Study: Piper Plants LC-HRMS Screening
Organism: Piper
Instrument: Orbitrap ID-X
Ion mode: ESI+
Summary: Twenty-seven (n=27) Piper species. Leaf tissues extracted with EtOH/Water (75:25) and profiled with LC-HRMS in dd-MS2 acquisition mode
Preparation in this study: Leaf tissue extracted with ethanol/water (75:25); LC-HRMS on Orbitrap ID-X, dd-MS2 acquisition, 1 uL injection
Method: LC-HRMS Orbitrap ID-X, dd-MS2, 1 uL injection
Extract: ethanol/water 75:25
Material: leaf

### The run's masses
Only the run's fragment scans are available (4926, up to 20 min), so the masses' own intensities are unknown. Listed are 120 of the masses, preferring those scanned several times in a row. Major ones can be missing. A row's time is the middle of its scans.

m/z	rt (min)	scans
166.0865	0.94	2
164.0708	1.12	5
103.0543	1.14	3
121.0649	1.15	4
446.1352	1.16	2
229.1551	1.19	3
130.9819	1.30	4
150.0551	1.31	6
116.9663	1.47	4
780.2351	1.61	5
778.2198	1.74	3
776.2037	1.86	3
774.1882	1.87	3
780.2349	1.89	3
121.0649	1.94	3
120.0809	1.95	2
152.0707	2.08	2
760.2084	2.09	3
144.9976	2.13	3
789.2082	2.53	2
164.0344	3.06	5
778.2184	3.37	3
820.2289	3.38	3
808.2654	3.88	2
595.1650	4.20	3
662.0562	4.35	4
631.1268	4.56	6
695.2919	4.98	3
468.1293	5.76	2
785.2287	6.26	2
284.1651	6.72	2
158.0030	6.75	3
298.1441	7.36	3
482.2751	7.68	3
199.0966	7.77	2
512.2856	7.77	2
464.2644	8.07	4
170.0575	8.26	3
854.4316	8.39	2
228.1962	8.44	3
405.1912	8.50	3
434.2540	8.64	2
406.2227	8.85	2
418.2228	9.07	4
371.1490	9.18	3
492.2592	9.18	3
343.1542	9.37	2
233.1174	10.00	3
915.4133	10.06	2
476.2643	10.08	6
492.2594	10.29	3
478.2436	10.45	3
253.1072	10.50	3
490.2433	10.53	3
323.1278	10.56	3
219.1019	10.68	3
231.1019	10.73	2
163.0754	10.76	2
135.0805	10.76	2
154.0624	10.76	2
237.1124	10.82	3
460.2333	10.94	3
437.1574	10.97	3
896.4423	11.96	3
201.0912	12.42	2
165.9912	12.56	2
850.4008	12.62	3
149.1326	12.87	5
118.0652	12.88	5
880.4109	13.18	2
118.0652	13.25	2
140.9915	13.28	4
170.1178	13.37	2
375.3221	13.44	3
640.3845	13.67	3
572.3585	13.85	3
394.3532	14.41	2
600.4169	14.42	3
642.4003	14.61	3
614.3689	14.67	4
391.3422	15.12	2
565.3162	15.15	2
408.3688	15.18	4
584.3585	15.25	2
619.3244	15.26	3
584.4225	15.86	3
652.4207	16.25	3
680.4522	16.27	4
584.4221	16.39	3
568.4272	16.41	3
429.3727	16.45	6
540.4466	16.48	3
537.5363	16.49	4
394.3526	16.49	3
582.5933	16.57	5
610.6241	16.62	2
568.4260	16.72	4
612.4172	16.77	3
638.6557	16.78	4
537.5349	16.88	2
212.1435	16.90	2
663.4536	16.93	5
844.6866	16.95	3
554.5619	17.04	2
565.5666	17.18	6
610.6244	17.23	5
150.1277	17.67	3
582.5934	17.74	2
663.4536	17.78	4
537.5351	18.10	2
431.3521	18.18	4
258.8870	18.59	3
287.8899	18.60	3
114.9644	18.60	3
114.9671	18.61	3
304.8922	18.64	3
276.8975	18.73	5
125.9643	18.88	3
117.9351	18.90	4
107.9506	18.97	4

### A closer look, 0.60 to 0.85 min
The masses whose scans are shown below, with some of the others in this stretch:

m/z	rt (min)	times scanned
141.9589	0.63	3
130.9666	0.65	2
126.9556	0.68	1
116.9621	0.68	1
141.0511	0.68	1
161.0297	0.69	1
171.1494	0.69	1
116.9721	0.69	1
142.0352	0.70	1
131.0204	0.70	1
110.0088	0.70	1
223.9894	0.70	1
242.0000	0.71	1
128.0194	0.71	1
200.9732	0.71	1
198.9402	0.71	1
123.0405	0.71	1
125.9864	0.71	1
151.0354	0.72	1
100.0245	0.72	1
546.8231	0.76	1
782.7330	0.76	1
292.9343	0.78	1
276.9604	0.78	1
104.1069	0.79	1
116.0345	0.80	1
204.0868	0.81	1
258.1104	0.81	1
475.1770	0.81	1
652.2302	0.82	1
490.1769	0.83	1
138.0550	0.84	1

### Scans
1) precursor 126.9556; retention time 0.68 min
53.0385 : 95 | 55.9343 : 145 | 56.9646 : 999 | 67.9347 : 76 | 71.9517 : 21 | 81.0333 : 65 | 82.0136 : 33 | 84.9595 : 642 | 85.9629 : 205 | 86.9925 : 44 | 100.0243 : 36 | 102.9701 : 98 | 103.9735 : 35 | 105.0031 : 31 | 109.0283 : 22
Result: Reads as inorganic or metal-containing ion. (p = 0.80)

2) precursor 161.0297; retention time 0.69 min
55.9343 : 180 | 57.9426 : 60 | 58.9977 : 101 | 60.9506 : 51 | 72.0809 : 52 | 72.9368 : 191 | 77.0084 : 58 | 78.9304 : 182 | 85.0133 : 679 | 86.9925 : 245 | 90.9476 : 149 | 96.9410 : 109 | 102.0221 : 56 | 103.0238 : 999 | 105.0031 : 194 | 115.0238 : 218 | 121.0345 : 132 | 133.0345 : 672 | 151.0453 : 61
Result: Reads as magnesium adduct ion (MgC4H9O5+). (p = 0.63)

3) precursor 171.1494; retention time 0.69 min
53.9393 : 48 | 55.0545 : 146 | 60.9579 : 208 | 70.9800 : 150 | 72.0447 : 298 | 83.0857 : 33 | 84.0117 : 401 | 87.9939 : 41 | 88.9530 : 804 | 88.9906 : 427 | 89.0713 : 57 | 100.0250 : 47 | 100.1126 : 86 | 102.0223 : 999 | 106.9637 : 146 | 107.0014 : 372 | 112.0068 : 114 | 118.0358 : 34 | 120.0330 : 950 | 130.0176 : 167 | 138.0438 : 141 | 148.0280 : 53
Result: Composition C9H19N2O+; not identified further. This scan alone may not settle the call. Much of the strong signal is not assigned to this ion.

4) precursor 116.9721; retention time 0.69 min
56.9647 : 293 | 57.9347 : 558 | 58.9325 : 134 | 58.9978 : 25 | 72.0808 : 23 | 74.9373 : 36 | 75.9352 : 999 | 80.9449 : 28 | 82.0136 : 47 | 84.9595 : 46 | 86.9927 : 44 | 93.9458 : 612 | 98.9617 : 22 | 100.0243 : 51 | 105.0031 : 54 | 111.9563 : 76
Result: Reads as inorganic or metal-containing ion. (p = 0.80)

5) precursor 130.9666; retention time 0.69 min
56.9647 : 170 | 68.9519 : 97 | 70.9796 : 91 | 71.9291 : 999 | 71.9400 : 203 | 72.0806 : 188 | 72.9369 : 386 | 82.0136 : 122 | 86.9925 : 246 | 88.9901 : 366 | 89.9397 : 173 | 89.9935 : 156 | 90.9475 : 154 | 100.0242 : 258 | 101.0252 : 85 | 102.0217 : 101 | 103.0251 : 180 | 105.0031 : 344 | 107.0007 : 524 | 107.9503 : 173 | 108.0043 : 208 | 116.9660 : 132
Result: Reads as inorganic or metal-containing ion. This scan alone may not settle the call. (p = 0.78)

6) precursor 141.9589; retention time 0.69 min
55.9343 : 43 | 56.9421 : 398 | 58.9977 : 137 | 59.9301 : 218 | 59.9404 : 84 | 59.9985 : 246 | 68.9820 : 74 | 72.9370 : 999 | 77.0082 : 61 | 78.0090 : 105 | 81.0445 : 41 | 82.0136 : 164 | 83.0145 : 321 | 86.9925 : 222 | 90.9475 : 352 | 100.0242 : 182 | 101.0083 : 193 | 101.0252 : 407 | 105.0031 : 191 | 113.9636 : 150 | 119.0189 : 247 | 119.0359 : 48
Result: Reads as iron adduct ion (FeC3H4NO2+). (p = 0.94)

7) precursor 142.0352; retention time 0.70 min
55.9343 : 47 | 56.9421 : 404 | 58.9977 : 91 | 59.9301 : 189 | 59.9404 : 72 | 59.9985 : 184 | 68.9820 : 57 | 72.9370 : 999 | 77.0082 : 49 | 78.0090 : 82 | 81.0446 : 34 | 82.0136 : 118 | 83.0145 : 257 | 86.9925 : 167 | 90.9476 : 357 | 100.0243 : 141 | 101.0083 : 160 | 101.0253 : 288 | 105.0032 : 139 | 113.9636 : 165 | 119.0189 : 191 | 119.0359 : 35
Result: Precursor loses C2H2O to 100.0243, C2H4O2 to 82.0136. Formula: undetermined. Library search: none.

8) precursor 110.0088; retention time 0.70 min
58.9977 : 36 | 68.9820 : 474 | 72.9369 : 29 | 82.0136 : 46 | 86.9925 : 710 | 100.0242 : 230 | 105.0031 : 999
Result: Reads as magnesium adduct ion (MgC3H4NO2+). (p = 0.97)

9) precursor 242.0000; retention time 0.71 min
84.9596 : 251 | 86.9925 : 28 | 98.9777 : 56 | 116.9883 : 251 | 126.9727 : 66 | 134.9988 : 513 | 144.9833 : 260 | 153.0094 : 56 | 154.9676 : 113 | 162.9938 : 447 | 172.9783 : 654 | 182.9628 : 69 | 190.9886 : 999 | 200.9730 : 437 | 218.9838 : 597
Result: Best ion formula, uncertain: C13H5ClNO2+. Another ion of the same compound would help confirm this.

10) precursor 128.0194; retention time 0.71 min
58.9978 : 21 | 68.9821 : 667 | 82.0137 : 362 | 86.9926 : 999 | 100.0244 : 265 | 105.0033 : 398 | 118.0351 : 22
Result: Reads as magnesium adduct ion (MgC3H6NO3+). (p = 0.82)

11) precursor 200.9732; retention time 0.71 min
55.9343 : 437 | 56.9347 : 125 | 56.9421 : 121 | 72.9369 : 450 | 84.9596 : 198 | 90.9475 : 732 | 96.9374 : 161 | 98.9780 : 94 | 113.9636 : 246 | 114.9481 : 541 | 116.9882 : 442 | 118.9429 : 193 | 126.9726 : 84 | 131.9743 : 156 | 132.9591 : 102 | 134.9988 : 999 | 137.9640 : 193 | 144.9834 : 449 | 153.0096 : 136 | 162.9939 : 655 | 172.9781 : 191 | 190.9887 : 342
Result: Best ion formula, uncertain: C11H2ClO2+. Much of the strong signal is not assigned to this ion.

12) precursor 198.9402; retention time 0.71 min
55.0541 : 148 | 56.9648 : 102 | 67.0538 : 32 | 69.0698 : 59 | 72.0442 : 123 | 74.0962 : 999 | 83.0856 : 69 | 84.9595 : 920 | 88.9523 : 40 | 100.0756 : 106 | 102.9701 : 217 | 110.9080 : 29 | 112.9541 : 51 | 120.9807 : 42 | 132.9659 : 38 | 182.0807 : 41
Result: Formula: undetermined. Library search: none.

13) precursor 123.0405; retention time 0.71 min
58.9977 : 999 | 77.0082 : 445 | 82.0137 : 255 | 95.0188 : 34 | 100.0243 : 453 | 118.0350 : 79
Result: Reads as magnesium adduct ion (MgC4H7N2O+). (p = 0.57)

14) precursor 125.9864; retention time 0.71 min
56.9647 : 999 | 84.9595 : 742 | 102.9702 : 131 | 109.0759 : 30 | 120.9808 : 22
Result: Reads as inorganic or metal-containing ion. (p = 0.80)

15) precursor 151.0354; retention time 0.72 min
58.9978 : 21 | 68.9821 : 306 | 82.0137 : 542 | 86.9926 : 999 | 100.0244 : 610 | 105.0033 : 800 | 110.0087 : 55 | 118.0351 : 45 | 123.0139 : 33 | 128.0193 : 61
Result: Reads as magnesium adduct ion (MgC5H7N2O2+). (p = 0.59)

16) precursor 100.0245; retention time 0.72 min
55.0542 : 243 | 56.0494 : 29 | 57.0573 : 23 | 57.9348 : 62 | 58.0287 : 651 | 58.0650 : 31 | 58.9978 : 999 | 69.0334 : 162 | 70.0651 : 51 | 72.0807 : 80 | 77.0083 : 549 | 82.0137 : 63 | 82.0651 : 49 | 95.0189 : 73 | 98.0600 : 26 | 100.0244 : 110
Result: Reads as magnesium adduct ion (MgC2H6NO2+). This scan alone may not settle the call. (p = 0.86)

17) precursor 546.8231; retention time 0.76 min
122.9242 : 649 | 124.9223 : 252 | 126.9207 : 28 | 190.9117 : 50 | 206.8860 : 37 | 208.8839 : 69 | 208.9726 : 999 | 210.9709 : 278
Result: Reads as inorganic or metal-containing ion. (p = 0.65)

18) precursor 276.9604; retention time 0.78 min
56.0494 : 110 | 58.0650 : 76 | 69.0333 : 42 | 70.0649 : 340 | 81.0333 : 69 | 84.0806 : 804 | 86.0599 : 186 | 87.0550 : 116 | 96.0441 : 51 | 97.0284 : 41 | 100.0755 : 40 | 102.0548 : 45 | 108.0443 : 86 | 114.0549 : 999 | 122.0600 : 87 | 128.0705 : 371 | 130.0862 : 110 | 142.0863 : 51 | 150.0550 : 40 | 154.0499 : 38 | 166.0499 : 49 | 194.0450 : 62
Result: Fragments with one fitting formula: 70.0649 C4H8N+, 58.0650 C3H8N+, 56.0494 C3H6N+. Formula: undetermined. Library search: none.

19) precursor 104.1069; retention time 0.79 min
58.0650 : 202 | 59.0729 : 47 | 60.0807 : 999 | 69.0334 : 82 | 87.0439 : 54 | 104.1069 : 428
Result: Composition C5H14NO+; not identified further. (p = 1.00). Class: Organonitrogen compounds. May be an in-source fragment.
Fragment ions:
104.1069 = C5H14NO+ (precursor)
60.0807 = C3H10N+
58.0650 = C3H8N+

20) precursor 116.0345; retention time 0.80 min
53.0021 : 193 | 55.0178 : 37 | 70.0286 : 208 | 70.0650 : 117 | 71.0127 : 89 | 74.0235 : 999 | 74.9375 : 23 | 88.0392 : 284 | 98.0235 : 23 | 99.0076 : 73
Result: Composition C4H6NO3+; not identified further. (p = 1.00). Class: Carboxylic acids and derivatives.
Fragment ions:
99.0076 = C4H3O3+
88.0392 = C3H6NO2+
74.0235 = C2H4NO2+
71.0127 = C3H3O2+
70.0286 = C3H4NO+
53.0021 = C3HO+

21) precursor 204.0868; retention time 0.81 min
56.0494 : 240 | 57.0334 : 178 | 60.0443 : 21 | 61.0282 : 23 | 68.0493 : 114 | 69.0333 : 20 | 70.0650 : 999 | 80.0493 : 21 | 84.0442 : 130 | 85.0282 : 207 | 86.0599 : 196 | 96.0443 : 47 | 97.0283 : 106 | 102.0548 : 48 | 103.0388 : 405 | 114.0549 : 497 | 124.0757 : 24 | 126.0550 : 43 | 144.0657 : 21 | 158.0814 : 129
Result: [M+H]+ of C8H13NO5; best candidate, uncertain: 1-(3-carboxy-3-hydroxypropyl)azetidine-2-carboxylic acid, O=C(O)C(O)CCN1CCC1C(=O)O. (p = 0.56). Class: Carboxylic acids and derivatives.
Candidates for C8H13NO5 [M+H]+, with the chance of each:
1-(3-carboxy-3-hydroxypropyl)azetidine-2-carboxylic acid, O=C(O)C(O)CCN1CCC1C(=O)O, p=0.56
2-hydroxy-4-(4-hydroxy-2-oxopyrrolidin-1-yl)butanoic acid, O=C(O)C(O)CCN1CC(O)CC1=O, p=0.03
none of these, p=0.41
Fragment ions:
158.0814 = C7H12NO3+
126.0550 = C6H8NO2+
114.0549 = C5H8NO2+
103.0388 = C4H7O3+
102.0548 = C4H8NO2+
97.0283 = C5H5O2+
96.0443 = C5H6NO+
86.0599 = C4H8NO+
85.0282 = C4H5O2+
84.0442 = C4H6NO+
70.0650 = C4H8N+
68.0493 = C4H6N+
57.0334 = C3H5O+
56.0494 = C3H6N+

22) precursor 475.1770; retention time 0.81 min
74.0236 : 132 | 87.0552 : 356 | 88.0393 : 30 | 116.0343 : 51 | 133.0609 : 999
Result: Fragments with one fitting formula: 116.0343 C4H6NO3+, 87.0552 C3H7N2O+, 74.0236 C2H4NO2+. Tentative formulas, best first: C16H31N2O14+ 0.47; C29H23N4O3+ 0.36. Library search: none.

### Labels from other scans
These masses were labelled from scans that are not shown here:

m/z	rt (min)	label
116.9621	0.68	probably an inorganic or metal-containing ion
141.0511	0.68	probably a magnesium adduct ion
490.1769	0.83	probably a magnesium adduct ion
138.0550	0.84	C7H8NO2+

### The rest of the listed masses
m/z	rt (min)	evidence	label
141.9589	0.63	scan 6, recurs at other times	probably an iron adduct ion (perhaps background, or a peak's tail)
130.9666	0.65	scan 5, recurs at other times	probably an inorganic or metal-containing ion (perhaps background, or a peak's tail)
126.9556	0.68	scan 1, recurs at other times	probably an inorganic or metal-containing ion (perhaps background, or a peak's tail)
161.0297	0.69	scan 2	probably a magnesium adduct ion
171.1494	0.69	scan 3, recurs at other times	probably C9H19N2O+ (the spectrum may be mixed) (perhaps background, or a peak's tail)
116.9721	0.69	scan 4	probably an inorganic or metal-containing ion
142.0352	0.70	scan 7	unknown
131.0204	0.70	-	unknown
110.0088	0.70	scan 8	probably a magnesium adduct ion
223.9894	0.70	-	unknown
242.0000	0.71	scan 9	tentatively C13H5ClNO2+
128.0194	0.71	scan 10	probably a magnesium adduct ion
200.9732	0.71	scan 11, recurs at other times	tentatively C11H2ClO2+ (the spectrum may be mixed) (perhaps background, or a peak's tail)
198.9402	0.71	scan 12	unknown
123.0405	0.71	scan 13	probably a magnesium adduct ion
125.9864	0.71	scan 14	probably an inorganic or metal-containing ion
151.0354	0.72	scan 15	probably a magnesium adduct ion
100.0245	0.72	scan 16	probably a magnesium adduct ion
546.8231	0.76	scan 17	probably an inorganic or metal-containing ion
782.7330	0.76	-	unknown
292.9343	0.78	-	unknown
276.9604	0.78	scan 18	unknown
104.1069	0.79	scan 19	C5H14NO+
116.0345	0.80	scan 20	C4H6NO3+
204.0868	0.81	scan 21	tentatively 1-(3-carboxy-3-hydroxypropyl)azetidine-2-carboxylic acid, C8H13NO5 [M+H]+
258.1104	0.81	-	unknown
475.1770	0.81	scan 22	unknown
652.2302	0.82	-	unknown